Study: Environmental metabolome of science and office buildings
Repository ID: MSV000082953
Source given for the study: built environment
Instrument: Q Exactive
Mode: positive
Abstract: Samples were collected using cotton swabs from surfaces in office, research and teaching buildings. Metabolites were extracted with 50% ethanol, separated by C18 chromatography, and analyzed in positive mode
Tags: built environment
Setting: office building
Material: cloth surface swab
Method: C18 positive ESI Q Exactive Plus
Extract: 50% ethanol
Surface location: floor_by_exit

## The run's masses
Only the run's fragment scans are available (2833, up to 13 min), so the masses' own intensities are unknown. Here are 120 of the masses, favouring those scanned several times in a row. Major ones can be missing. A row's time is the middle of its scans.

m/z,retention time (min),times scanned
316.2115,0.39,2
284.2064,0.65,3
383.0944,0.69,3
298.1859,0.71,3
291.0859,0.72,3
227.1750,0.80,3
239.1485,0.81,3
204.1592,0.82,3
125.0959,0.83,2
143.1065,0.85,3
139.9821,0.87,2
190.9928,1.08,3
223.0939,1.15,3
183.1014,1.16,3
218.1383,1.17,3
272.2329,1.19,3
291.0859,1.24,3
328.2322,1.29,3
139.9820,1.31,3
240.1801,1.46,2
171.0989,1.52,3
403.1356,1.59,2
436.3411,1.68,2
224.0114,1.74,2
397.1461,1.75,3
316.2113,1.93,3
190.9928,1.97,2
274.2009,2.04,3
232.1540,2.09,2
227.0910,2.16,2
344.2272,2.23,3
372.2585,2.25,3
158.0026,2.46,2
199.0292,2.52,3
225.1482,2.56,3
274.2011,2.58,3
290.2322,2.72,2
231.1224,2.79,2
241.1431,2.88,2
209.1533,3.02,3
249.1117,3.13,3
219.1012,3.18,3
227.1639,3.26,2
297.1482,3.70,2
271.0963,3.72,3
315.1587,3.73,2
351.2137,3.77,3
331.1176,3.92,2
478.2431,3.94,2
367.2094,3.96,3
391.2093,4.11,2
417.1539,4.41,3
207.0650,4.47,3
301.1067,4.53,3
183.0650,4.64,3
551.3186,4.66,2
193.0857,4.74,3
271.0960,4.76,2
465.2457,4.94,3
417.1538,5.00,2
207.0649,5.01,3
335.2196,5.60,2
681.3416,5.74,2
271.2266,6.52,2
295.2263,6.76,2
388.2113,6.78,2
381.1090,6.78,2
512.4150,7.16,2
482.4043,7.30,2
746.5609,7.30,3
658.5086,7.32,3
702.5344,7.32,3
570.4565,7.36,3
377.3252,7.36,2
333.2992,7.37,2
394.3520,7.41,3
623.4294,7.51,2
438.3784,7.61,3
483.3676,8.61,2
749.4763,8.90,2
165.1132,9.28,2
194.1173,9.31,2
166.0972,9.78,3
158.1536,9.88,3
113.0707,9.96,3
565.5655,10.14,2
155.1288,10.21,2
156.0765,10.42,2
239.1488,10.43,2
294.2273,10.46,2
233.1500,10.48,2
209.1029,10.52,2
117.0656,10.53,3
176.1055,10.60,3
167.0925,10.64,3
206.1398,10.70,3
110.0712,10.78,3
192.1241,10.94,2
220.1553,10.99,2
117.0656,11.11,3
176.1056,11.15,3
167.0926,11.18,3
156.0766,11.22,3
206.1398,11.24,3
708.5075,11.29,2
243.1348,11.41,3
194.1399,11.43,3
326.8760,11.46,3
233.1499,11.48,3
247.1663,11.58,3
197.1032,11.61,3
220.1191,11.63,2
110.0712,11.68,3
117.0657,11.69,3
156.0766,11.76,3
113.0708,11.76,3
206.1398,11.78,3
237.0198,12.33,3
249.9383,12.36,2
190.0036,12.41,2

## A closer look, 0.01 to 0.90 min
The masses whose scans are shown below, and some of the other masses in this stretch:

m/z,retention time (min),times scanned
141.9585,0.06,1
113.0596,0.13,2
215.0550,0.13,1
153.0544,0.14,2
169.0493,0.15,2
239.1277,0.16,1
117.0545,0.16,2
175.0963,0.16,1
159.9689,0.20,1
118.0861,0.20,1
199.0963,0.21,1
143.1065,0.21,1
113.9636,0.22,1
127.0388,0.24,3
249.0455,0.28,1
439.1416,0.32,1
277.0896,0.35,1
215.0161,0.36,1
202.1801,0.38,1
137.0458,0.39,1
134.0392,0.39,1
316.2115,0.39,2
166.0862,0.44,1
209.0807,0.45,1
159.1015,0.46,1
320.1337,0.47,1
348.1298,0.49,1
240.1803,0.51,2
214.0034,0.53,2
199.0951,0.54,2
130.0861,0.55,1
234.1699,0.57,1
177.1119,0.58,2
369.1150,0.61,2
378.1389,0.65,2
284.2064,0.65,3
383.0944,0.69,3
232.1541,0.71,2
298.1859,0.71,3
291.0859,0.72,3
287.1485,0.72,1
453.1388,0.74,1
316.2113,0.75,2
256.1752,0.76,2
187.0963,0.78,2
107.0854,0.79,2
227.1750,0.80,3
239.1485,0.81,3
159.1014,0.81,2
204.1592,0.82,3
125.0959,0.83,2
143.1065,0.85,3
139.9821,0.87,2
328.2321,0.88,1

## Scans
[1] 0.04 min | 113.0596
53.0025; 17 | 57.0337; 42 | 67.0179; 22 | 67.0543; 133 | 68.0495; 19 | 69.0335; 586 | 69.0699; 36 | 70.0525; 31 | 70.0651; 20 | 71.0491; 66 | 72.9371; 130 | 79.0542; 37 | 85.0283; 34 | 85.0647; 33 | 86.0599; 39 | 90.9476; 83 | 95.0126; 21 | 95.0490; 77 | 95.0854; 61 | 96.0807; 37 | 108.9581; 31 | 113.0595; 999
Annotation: Ion formula C6H9O2+; adduct and structure open. Estimated probability 1.00.
Structure candidates for C6H10O3 [M+H-H2O]+, most likely first:
0.14 (Hydroxyethyl)methacrylate, C=C(C)C(=O)OCCO
0.86 none of these
Annotated peaks:
57.0337 = C3H5O+ (loss of C3H4O)
67.0543 = C5H7+ (loss of CH2O2)
69.0335 = C4H5O+ (loss of C2H4O)
69.0699 = C5H9+ (loss of CO2)
71.0491 = C4H7O+ (loss of C2H2O)
85.0283 = C4H5O2+ (loss of C2H4)
85.0647 = C5H9O+ (loss of CO)
95.0490 = C6H7O+ (loss of H2O)
113.0595 = precursor

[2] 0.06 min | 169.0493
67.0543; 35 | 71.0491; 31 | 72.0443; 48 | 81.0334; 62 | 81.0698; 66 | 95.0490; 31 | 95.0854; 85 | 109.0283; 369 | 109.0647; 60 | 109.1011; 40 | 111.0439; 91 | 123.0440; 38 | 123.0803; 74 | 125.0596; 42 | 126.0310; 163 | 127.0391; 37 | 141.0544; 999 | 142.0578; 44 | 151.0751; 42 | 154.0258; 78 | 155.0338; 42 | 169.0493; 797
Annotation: C8H9O4+; most likely C8H8O4 as [M+H]+. No structure assigned. Estimated probability 0.80.
Annotated peaks:
81.0334 = C5H5O+ (loss of C3H4O3)
81.0698 = C6H9+ (loss of C2O4)
109.0283 = C6H5O2+ (loss of C2H4O2)
111.0439 = C6H7O2+ (loss of C2H2O2)
125.0596 = C7H9O2+ (loss of CO2)
126.0310 = C6H6O3+•
141.0544 = C7H9O3+ (loss of CO)
155.0338 = C7H7O4+ (loss of CH2)
169.0493 = precursor

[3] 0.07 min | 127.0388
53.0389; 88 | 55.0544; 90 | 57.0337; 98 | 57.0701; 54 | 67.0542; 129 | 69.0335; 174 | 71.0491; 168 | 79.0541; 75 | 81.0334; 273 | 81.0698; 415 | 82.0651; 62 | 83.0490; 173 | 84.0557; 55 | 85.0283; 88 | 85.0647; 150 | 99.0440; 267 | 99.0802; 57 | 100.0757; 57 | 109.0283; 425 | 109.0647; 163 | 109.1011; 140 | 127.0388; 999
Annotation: Ion formula C6H7O3+; adduct and structure open. Estimated probability 0.99.
Annotated peaks:
53.0389 = C4H5+ (loss of C2H2O3)
55.0544 = C4H7+ (loss of C2O3)
57.0337 = C3H5O+ (loss of C3H2O2)
69.0335 = C4H5O+ (loss of C2H2O2)
71.0491 = C4H7O+ (loss of C2O2)
81.0334 = C5H5O+ (loss of CH2O2)
83.0490 = C5H7O+ (loss of CO2)
85.0283 = C4H5O2+ (loss of C2H2O)
99.0440 = C5H7O2+ (loss of CO)
109.0283 = C6H5O2+ (loss of H2O)
127.0388 = precursor

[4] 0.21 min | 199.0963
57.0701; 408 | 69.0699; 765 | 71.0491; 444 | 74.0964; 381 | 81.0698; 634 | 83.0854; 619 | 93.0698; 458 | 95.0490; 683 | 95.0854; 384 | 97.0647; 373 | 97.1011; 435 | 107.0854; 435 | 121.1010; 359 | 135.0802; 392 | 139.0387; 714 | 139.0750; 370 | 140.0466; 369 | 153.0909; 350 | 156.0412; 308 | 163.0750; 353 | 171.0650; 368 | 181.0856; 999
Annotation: C10H15O4+; most likely C10H14O4 as [M+H]+. No structure assigned. Estimated probability 0.97.
Annotated peaks:
57.0701 = C4H9+
69.0699 = C5H9+
71.0491 = C4H7O+
81.0698 = C6H9+
83.0854 = C6H11+
93.0698 = C7H9+
95.0490 = C6H7O+
95.0854 = C7H11+
97.0647 = C6H9O+
97.1011 = C7H13+
107.0854 = C8H11+ (loss of C2H4O4)
121.1010 = C9H13+ (loss of CH2O4)
135.0802 = C9H11O+ (loss of CH2O2 + H2O)
139.0387 = C7H7O3+ (loss of C3H8O)
139.0750 = C8H11O2+ (loss of C2H4O2)
140.0466 = C7H8O3+•
153.0909 = C9H13O2+ (loss of CH2O2)
156.0412 = C7H8O4+•
163.0750 = C10H11O2+ (loss of 2 H2O)
171.0650 = C8H11O4+ (loss of C2H4)
181.0856 = C10H13O3+ (loss of H2O)

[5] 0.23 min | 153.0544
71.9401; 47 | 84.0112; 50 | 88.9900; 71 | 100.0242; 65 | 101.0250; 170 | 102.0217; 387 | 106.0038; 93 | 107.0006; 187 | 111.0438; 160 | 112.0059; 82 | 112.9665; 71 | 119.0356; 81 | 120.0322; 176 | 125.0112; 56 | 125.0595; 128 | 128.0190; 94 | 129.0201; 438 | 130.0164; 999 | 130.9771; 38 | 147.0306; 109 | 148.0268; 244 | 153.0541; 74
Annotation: Ion formula probably C8H9O3+. Some main peaks are unassigned, so the spectrum may be mixed.

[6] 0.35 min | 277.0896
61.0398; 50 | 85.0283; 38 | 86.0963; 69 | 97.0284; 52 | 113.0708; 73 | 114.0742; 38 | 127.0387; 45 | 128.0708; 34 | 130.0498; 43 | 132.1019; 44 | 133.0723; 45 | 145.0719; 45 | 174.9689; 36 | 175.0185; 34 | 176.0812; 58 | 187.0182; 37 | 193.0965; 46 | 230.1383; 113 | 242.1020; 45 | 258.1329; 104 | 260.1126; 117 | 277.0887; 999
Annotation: Small ions: 130.0498 C5H8NO3+, 128.0708 C6H10NO2+, 127.0387 C6H7O3+, 113.0708 C5H9N2O+, 97.0284 C5H5O2+, 86.0963 C5H12N+, 85.0283 C4H5O2+. Often a marker: 86.0963 (leucine or isoleucine immonium); isomers are possible. No formula scored well. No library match.

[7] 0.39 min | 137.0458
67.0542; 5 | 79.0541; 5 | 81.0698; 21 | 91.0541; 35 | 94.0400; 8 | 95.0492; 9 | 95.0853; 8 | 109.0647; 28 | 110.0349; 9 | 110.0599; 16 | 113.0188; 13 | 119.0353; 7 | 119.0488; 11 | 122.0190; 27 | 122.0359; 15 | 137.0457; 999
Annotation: C5H5N4O+; most likely C5H4N4O as [M+H]+. No structure assigned.

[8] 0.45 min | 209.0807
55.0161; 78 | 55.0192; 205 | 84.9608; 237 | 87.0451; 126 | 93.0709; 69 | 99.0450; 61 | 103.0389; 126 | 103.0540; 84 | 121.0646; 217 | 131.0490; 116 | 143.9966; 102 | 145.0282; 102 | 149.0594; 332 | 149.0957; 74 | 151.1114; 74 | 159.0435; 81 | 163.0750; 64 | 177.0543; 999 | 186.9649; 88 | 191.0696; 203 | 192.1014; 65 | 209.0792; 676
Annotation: Ion formula C11H13O4+; adduct and structure open. Estimated probability 1.00.
Annotated peaks:
103.0389 = C4H7O3+
103.0540 = C8H7+
121.0646 = C8H9O+ (loss of C3H4O3)
131.0490 = C9H7O+ (loss of C2H6O3)
145.0282 = C9H5O2+
149.0594 = C9H9O2+ (loss of C2H4O2)
159.0435 = C10H7O2+
163.0750 = C10H11O2+ (loss of CH2O2)
177.0543 = C10H9O3+ (loss of CH4O)
191.0696 = C11H11O3+ (loss of H2O)
209.0792 = precursor

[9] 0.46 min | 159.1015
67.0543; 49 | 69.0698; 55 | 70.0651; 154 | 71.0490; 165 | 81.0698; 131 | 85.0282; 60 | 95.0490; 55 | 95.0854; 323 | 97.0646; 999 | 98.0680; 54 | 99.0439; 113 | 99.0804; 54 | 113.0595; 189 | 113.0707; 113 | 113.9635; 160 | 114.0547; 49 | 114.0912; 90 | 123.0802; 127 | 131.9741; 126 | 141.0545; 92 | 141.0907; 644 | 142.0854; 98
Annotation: Best formula C8H14O3 as [M+H]+; not identified further.
Annotated peaks:
67.0543 = C5H7+ (loss of C3H8O3)
69.0698 = C5H9+ (loss of C3H6O3)
71.0490 = C4H7O+ (loss of C4H8O2)
81.0698 = C6H9+ (loss of C2H6O3)
85.0282 = C4H5O2+ (loss of C4H10O)
95.0490 = C6H7O+
95.0854 = C7H11+ (loss of CH2O2 + H2O)
97.0646 = C6H9O+ (loss of C2H6O2)
99.0439 = C5H7O2+ (loss of C3H8O)
99.0804 = C6H11O+ (loss of C2H4O2)
113.0595 = C6H9O2+ (loss of C2H6O)
123.0802 = C8H11O+ (loss of 2 H2O)
141.0907 = C8H13O2+ (loss of H2O)

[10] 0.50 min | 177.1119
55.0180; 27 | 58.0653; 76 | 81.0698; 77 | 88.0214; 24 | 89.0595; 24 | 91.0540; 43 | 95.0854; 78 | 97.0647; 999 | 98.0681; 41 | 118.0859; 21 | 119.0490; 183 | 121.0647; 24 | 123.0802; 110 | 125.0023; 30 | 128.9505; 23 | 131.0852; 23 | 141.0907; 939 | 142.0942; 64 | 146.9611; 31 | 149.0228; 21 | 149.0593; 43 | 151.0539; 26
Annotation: C8H17O4+; most likely C8H16O4 as [M+H]+. No structure assigned. Estimated probability 0.95.
Structure candidates for C8H16O4 [M+H]+, most likely first:
0.18 CC(O)C1(O)CCC(O)OC1C (in silico)
0.04 2,3-Dihydropyrenophorolic acid, CC(O)CCC(O)CCC(=O)O
0.78 none of these
Annotated peaks:
81.0698 = C6H9+
91.0540 = C7H7+
95.0854 = C7H11+
97.0647 = C6H9O+
123.0802 = C8H11O+ (loss of 3 H2O)
141.0907 = C8H13O2+ (loss of 2 H2O)

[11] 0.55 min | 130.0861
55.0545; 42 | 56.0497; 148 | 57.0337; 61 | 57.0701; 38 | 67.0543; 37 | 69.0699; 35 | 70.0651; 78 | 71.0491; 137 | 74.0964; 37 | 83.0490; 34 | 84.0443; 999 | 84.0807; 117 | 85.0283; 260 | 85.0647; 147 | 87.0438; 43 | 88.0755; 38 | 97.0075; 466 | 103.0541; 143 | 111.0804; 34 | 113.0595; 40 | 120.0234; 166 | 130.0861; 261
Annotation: Ion formula C6H12NO2+; adduct and structure open. Estimated probability 1.00.
Annotated peaks:
55.0545 = C4H7+ (loss of C2H5NO2)
56.0497 = C3H6N+ (loss of C3H6O2)
57.0337 = C3H5O+ (loss of C3H7NO)
70.0651 = C4H8N+ (loss of C2H4O2)
71.0491 = C4H7O+ (loss of C2H5NO)
84.0443 = C4H6NO+ (loss of C2H6O)
84.0807 = C5H10N+ (loss of CH2O2)
85.0283 = C4H5O2+ (loss of C2H7N)
85.0647 = C5H9O+ (loss of CH3NO)
87.0438 = C4H7O2+ (loss of C2H5N)
130.0861 = precursor

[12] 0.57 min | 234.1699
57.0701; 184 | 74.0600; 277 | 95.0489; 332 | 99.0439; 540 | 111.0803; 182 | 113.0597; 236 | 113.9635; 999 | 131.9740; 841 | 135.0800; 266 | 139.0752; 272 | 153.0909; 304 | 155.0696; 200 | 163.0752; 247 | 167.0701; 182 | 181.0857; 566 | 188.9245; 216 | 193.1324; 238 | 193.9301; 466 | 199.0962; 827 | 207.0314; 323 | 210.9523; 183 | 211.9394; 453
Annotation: Ion formula probably C11H24NO4+. Some main peaks are unassigned, so the spectrum may be mixed.

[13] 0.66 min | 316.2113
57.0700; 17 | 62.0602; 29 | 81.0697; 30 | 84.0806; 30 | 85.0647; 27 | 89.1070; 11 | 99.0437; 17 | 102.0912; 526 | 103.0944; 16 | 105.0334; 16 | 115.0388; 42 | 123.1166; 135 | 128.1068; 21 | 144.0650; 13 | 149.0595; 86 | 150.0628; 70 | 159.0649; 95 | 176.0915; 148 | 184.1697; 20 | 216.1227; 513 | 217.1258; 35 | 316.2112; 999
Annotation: C16H30NO5+; most likely C16H29NO5 as [M+H]+. No structure assigned. Estimated probability 0.98.
Structure candidates for C16H29NO5 [M+H]+, most likely first:
0.49 COC(=O)CCC(=O)OCCN1C(C)(C)CC(O)CC1(C)C
0.06 C=C(CC(=O)OC)OOCCN1C(C)(C)CC(O)CC1(C)C
0.03 COC(=O)CCC(=O)OCCN1C(C)(C)CCC(O)C1(C)C
0.42 none of these
Annotated peaks:
62.0602 = C2H8NO+
81.0697 = C6H9+
84.0806 = C5H10N+
85.0647 = C5H9O+
102.0912 = C5H12NO+
115.0388 = C5H7O3+
123.1166 = C9H15+
128.1068 = C7H14NO+
149.0595 = C9H9O2+
159.0649 = C7H11O4+
176.0915 = C7H14NO4+
216.1227 = C10H18NO4+
316.2112 = precursor

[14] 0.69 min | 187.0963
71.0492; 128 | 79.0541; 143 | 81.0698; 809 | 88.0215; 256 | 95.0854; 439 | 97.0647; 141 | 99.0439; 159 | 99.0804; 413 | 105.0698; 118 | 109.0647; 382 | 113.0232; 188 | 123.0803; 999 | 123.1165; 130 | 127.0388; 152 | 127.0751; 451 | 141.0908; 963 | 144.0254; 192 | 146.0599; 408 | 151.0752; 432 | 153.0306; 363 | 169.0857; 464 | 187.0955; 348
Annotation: Ion formula C9H15O4+; adduct and structure open. Estimated probability 1.00.
Annotated peaks:
71.0492 = C4H7O+
79.0541 = C6H7+
81.0698 = C6H9+
95.0854 = C7H11+ (loss of C2H4O4)
97.0647 = C6H9O+ (loss of C3H6O3)
99.0439 = C5H7O2+ (loss of C4H8O2)
99.0804 = C6H11O+ (loss of C3H4O3)
105.0698 = C8H9+
109.0647 = C7H9O+ (loss of C2H6O3)
113.0232 = C5H5O3+ (loss of C4H10O)
123.0803 = C8H11O+ (loss of CH2O2 + H2O)
127.0388 = C6H7O3+ (loss of C3H8O)
127.0751 = C7H11O2+ (loss of C2H4O2)
141.0908 = C8H13O2+ (loss of CH2O2)
151.0752 = C9H11O2+ (loss of 2 H2O)
169.0857 = C9H13O3+ (loss of H2O)
187.0955 = precursor

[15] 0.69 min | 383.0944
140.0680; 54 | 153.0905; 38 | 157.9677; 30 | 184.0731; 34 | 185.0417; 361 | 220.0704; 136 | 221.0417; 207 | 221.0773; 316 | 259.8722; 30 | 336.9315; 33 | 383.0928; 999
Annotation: C15H20NaO10+; most likely C15H20O10 as [M+Na]+. No structure assigned. Estimated probability 0.93.
Structure candidates for C15H20O10 [M+Na]+, most likely first:
0.10 Benzoic acid + 1O, 2MeO, O-Hex, COc1cc(C(=O)OC2OC(CO)C(O)C(O)C2O)cc(OC)c1O
0.08 Glucosyringic acid, COc1cc(C(=O)O)cc(OC)c1OC1OC(CO)C(O)C(O)C1O
0.82 none of these
Annotated peaks:
153.0905 = C9H13O2+
185.0417 = C6H10NaO5+
220.0704 = C10H13NaO4+•
221.0417 = C9H10NaO5+
221.0773 = C10H14NaO4+
383.0928 = precursor

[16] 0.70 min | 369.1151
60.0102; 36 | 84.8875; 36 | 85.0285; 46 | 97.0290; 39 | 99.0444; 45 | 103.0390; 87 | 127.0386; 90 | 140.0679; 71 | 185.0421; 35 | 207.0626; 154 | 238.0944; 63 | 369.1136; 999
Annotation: Ion formula C15H22NaO9+; adduct and structure open. Estimated probability 0.92.
Annotated peaks:
85.0285 = C4H5O2+
97.0290 = C5H5O2+
99.0444 = C5H7O2+
103.0390 = C4H7O3+
127.0386 = C6H7O3+
185.0421 = C6H10NaO5+
207.0626 = C9H12NaO4+
369.1136 = precursor

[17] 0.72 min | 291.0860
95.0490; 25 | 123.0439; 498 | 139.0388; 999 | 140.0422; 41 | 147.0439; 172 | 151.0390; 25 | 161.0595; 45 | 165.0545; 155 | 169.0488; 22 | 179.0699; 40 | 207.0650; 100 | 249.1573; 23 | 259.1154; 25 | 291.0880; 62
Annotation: [M+H]+, C15H14O6, Oc1cc(O)c2c(c1)OC(c1ccc(O)c(O)c1)C(O)C2, epicatechin [level 2] Ambiguous: 3`,4,4`,5,7-Pentahydroxyflavan (Oc1cc(O)c2c(c1)OC(c1ccc(O)c(O)c1)CC2O) fits too.
Annotated peaks:
95.0490 = C6H7O+
123.0439 = C7H7O2+
139.0388 = C7H7O3+
147.0439 = C9H7O2+
151.0390 = C8H7O3+
161.0595 = C10H9O2+
165.0545 = C9H9O3+
169.0488 = C8H9O4+
179.0699 = C10H11O3+
207.0650 = C11H11O4+ (loss of C4H4O2)
291.0880 = precursor

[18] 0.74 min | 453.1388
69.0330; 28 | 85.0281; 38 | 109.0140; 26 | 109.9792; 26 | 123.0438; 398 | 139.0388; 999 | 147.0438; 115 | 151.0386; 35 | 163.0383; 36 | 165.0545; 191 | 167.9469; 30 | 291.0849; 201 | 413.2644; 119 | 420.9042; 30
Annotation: C21H25O11+; most likely C21H24O11 as [M+H]+. No structure assigned. Estimated probability 0.97.
Structure candidates for C21H24O11 [M+H]+, most likely first:
0.50 Catechin 7-O-glucopyranoside, OCC1OC(Oc2cc(O)c3c(c2)OC(c2ccc(O)c(O)c2)C(O)C3)C(O)C(O)C1O
0.17 Catechin-5-O-glucoside, OCC1OC(Oc2cc(O)cc3c2CC(O)C(c2ccc(O)c(O)c2)O3)C(O)C(O)C1O
0.07 Catechin 4'-O-glucopyranoside, OCC1OC(Oc2ccc(C3Oc4cc(O)cc(O)c4CC3O)cc2O)C(O)C(O)C1O
0.05 Catechin 3'-glucoside, OCC1OC(Oc2cc(C3Oc4cc(O)cc(O)c4CC3O)ccc2O)C(O)C(O)C1O
0.21 none of these
Annotated peaks:
123.0438 = C7H7O2+
139.0388 = C7H7O3+
147.0438 = C9H7O2+
165.0545 = C9H9O3+

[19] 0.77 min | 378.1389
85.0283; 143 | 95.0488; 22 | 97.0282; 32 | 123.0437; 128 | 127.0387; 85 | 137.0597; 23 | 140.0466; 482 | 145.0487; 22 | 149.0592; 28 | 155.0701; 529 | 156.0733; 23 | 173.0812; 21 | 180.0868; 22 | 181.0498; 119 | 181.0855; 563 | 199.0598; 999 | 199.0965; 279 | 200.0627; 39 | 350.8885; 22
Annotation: Appears at about the same time as scan 15, and the two masses fit one molecule, C15H20O10, as [M+Na]+ there and [M+NH4]+ here. Glucosyringic acid, COc1cc(C(=O)O)cc(OC)c1OC1OC(CO)C(O)C(O)C1O or a close isomer (C15H20O10, [M+NH4]+). Estimated probability 0.94.
Structure candidates for C15H20O10 [M+NH4]+, most likely first:
0.35 Glucosyringic acid, COc1cc(C(=O)O)cc(OC)c1OC1OC(CO)C(O)C(O)C1O
0.18 Benzoic acid + 1O, 2MeO, O-Hex, COc1cc(C(=O)OC2OC(CO)C(O)C(O)C2O)cc(OC)c1O
0.47 none of these
Annotated peaks:
85.0283 = C4H5O2+
123.0437 = C7H7O2+
127.0387 = C6H7O3+
140.0466 = C7H8O3+•
155.0701 = C8H11O3+
181.0498 = C9H9O4+
181.0855 = C10H13O3+
199.0598 = C9H11O5+
199.0965 = C10H15O4+

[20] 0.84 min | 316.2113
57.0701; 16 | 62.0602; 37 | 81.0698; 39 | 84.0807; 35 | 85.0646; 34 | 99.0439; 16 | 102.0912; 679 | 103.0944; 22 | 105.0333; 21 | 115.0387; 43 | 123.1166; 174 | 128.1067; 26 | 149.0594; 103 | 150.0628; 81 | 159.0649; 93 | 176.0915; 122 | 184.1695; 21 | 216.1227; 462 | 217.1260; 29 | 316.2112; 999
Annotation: C16H30NO5+; most likely C16H29NO5 as [M+H]+. No structure assigned. Estimated probability 0.98.
Structure candidates for C16H29NO5 [M+H]+, most likely first:
0.49 COC(=O)CCC(=O)OCCN1C(C)(C)CC(O)CC1(C)C
0.06 C=C(CC(=O)OC)OOCCN1C(C)(C)CC(O)CC1(C)C
0.03 COC(=O)CCC(=O)OCCN1C(C)(C)CCC(O)C1(C)C
0.42 none of these
Annotated peaks:
62.0602 = C2H8NO+
81.0698 = C6H9+
84.0807 = C5H10N+
85.0646 = C5H9O+
102.0912 = C5H12NO+
115.0387 = C5H7O3+
123.1166 = C9H15+
149.0594 = C9H9O2+
159.0649 = C7H11O4+
176.0915 = C7H14NO4+
216.1227 = C10H18NO4+
316.2112 = precursor

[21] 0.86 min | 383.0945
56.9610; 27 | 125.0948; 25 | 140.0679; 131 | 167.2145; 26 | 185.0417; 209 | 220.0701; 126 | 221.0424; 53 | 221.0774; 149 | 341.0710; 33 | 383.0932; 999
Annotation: Appears at about the same time as scan 19, and together they fit one molecule, C15H20O10, as [M+NH4]+ there and [M+Na]+ here. So this ion is probably C15H20NaO10+.
Structure candidates for C15H20O10 [M+Na]+, most likely first:
0.11 Benzoic acid + 1O, 2MeO, O-Hex, COc1cc(C(=O)OC2OC(CO)C(O)C(O)C2O)cc(OC)c1O
0.09 Glucosyringic acid, COc1cc(C(=O)O)cc(OC)c1OC1OC(CO)C(O)C(O)C1O
0.03 COc1cc(C(=O)OC2OC(CO)C(O)C(O)C2O)cc(O)c1OC
0.77 none of these
Annotated peaks:
185.0417 = C6H10NaO5+
220.0701 = C10H13NaO4+•
221.0424 = C9H10NaO5+
221.0774 = C10H14NaO4+
383.0932 = precursor

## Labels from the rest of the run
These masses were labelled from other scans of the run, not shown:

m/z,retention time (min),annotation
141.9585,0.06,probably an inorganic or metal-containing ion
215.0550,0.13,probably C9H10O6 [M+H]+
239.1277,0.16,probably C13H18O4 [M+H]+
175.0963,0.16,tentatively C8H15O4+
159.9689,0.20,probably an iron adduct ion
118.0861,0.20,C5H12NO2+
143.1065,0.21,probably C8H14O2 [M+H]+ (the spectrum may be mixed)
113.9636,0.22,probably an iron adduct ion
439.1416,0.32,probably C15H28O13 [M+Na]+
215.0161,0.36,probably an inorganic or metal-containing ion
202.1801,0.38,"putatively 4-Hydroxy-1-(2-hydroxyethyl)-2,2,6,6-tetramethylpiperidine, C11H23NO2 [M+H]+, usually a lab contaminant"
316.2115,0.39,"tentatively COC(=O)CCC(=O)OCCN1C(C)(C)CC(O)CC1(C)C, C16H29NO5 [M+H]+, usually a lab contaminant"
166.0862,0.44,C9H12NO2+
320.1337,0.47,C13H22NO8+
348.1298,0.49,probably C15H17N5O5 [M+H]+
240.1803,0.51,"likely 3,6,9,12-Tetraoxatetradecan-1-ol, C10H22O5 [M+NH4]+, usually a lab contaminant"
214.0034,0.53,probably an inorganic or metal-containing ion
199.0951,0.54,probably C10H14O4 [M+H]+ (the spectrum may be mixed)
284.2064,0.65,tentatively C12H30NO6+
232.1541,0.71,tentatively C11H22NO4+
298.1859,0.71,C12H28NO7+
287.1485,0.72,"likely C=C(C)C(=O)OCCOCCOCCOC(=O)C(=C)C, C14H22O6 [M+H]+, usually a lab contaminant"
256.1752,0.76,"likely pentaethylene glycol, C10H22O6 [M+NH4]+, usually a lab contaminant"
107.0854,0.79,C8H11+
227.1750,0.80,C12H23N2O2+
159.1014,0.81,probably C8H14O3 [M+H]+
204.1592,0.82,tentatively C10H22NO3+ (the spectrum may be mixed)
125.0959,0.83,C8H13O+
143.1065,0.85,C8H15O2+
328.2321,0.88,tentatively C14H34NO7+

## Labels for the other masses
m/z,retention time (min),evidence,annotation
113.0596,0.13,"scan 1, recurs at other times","C6H9O2+ (perhaps background, or a peak's tail)"
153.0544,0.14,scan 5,tentatively C8H9O3+ (the spectrum may be mixed)
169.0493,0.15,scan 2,probably C8H8O4 [M+H]+
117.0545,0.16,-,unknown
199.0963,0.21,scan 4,probably C10H14O4 [M+H]+
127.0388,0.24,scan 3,C6H7O3+
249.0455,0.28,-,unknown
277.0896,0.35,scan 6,unknown
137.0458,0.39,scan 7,probably C5H4N4O [M+H]+
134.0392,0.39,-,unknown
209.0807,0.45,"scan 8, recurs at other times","C11H13O4+ (perhaps background, or a peak's tail)"
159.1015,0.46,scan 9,probably C8H14O3 [M+H]+
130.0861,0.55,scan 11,C6H12NO2+
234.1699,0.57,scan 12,tentatively C11H24NO4+ (the spectrum may be mixed)
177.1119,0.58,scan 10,probably C8H16O4 [M+H]+
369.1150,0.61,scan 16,C15H22NaO9+
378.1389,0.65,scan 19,"Glucosyringic acid or an isomer, C15H20O10 [M+NH4]+"
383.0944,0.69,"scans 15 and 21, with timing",probably [M+Na]+ of the molecule that gives 378.1389 (Glucosyringic acid or an isomer)
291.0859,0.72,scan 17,"putatively epicatechin or an isomer, C15H14O6 [M+H]+"
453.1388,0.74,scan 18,probably C21H24O11 [M+H]+
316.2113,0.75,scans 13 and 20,probably C16H29NO5 [M+H]+
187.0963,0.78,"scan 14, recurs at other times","C9H15O4+ (perhaps background, or a peak's tail)"
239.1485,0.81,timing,"probably [M+H]+ of the molecule that gives 256.1752 (likely pentaethylene glycol), usually a lab contaminant"
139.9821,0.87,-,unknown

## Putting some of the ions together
- At 0.65 min, 2 masses probably come from one molecule, Glucosyringic acid or an isomer (C15H20O10): 378.1389 [M+NH4]+ and 383.0944 [M+Na]+.
- At 0.76 min, 2 masses probably come from one molecule, likely pentaethylene glycol (C10H22O6), usually a lab contaminant: 256.1752 [M+NH4]+ and 239.1485 [M+H]+.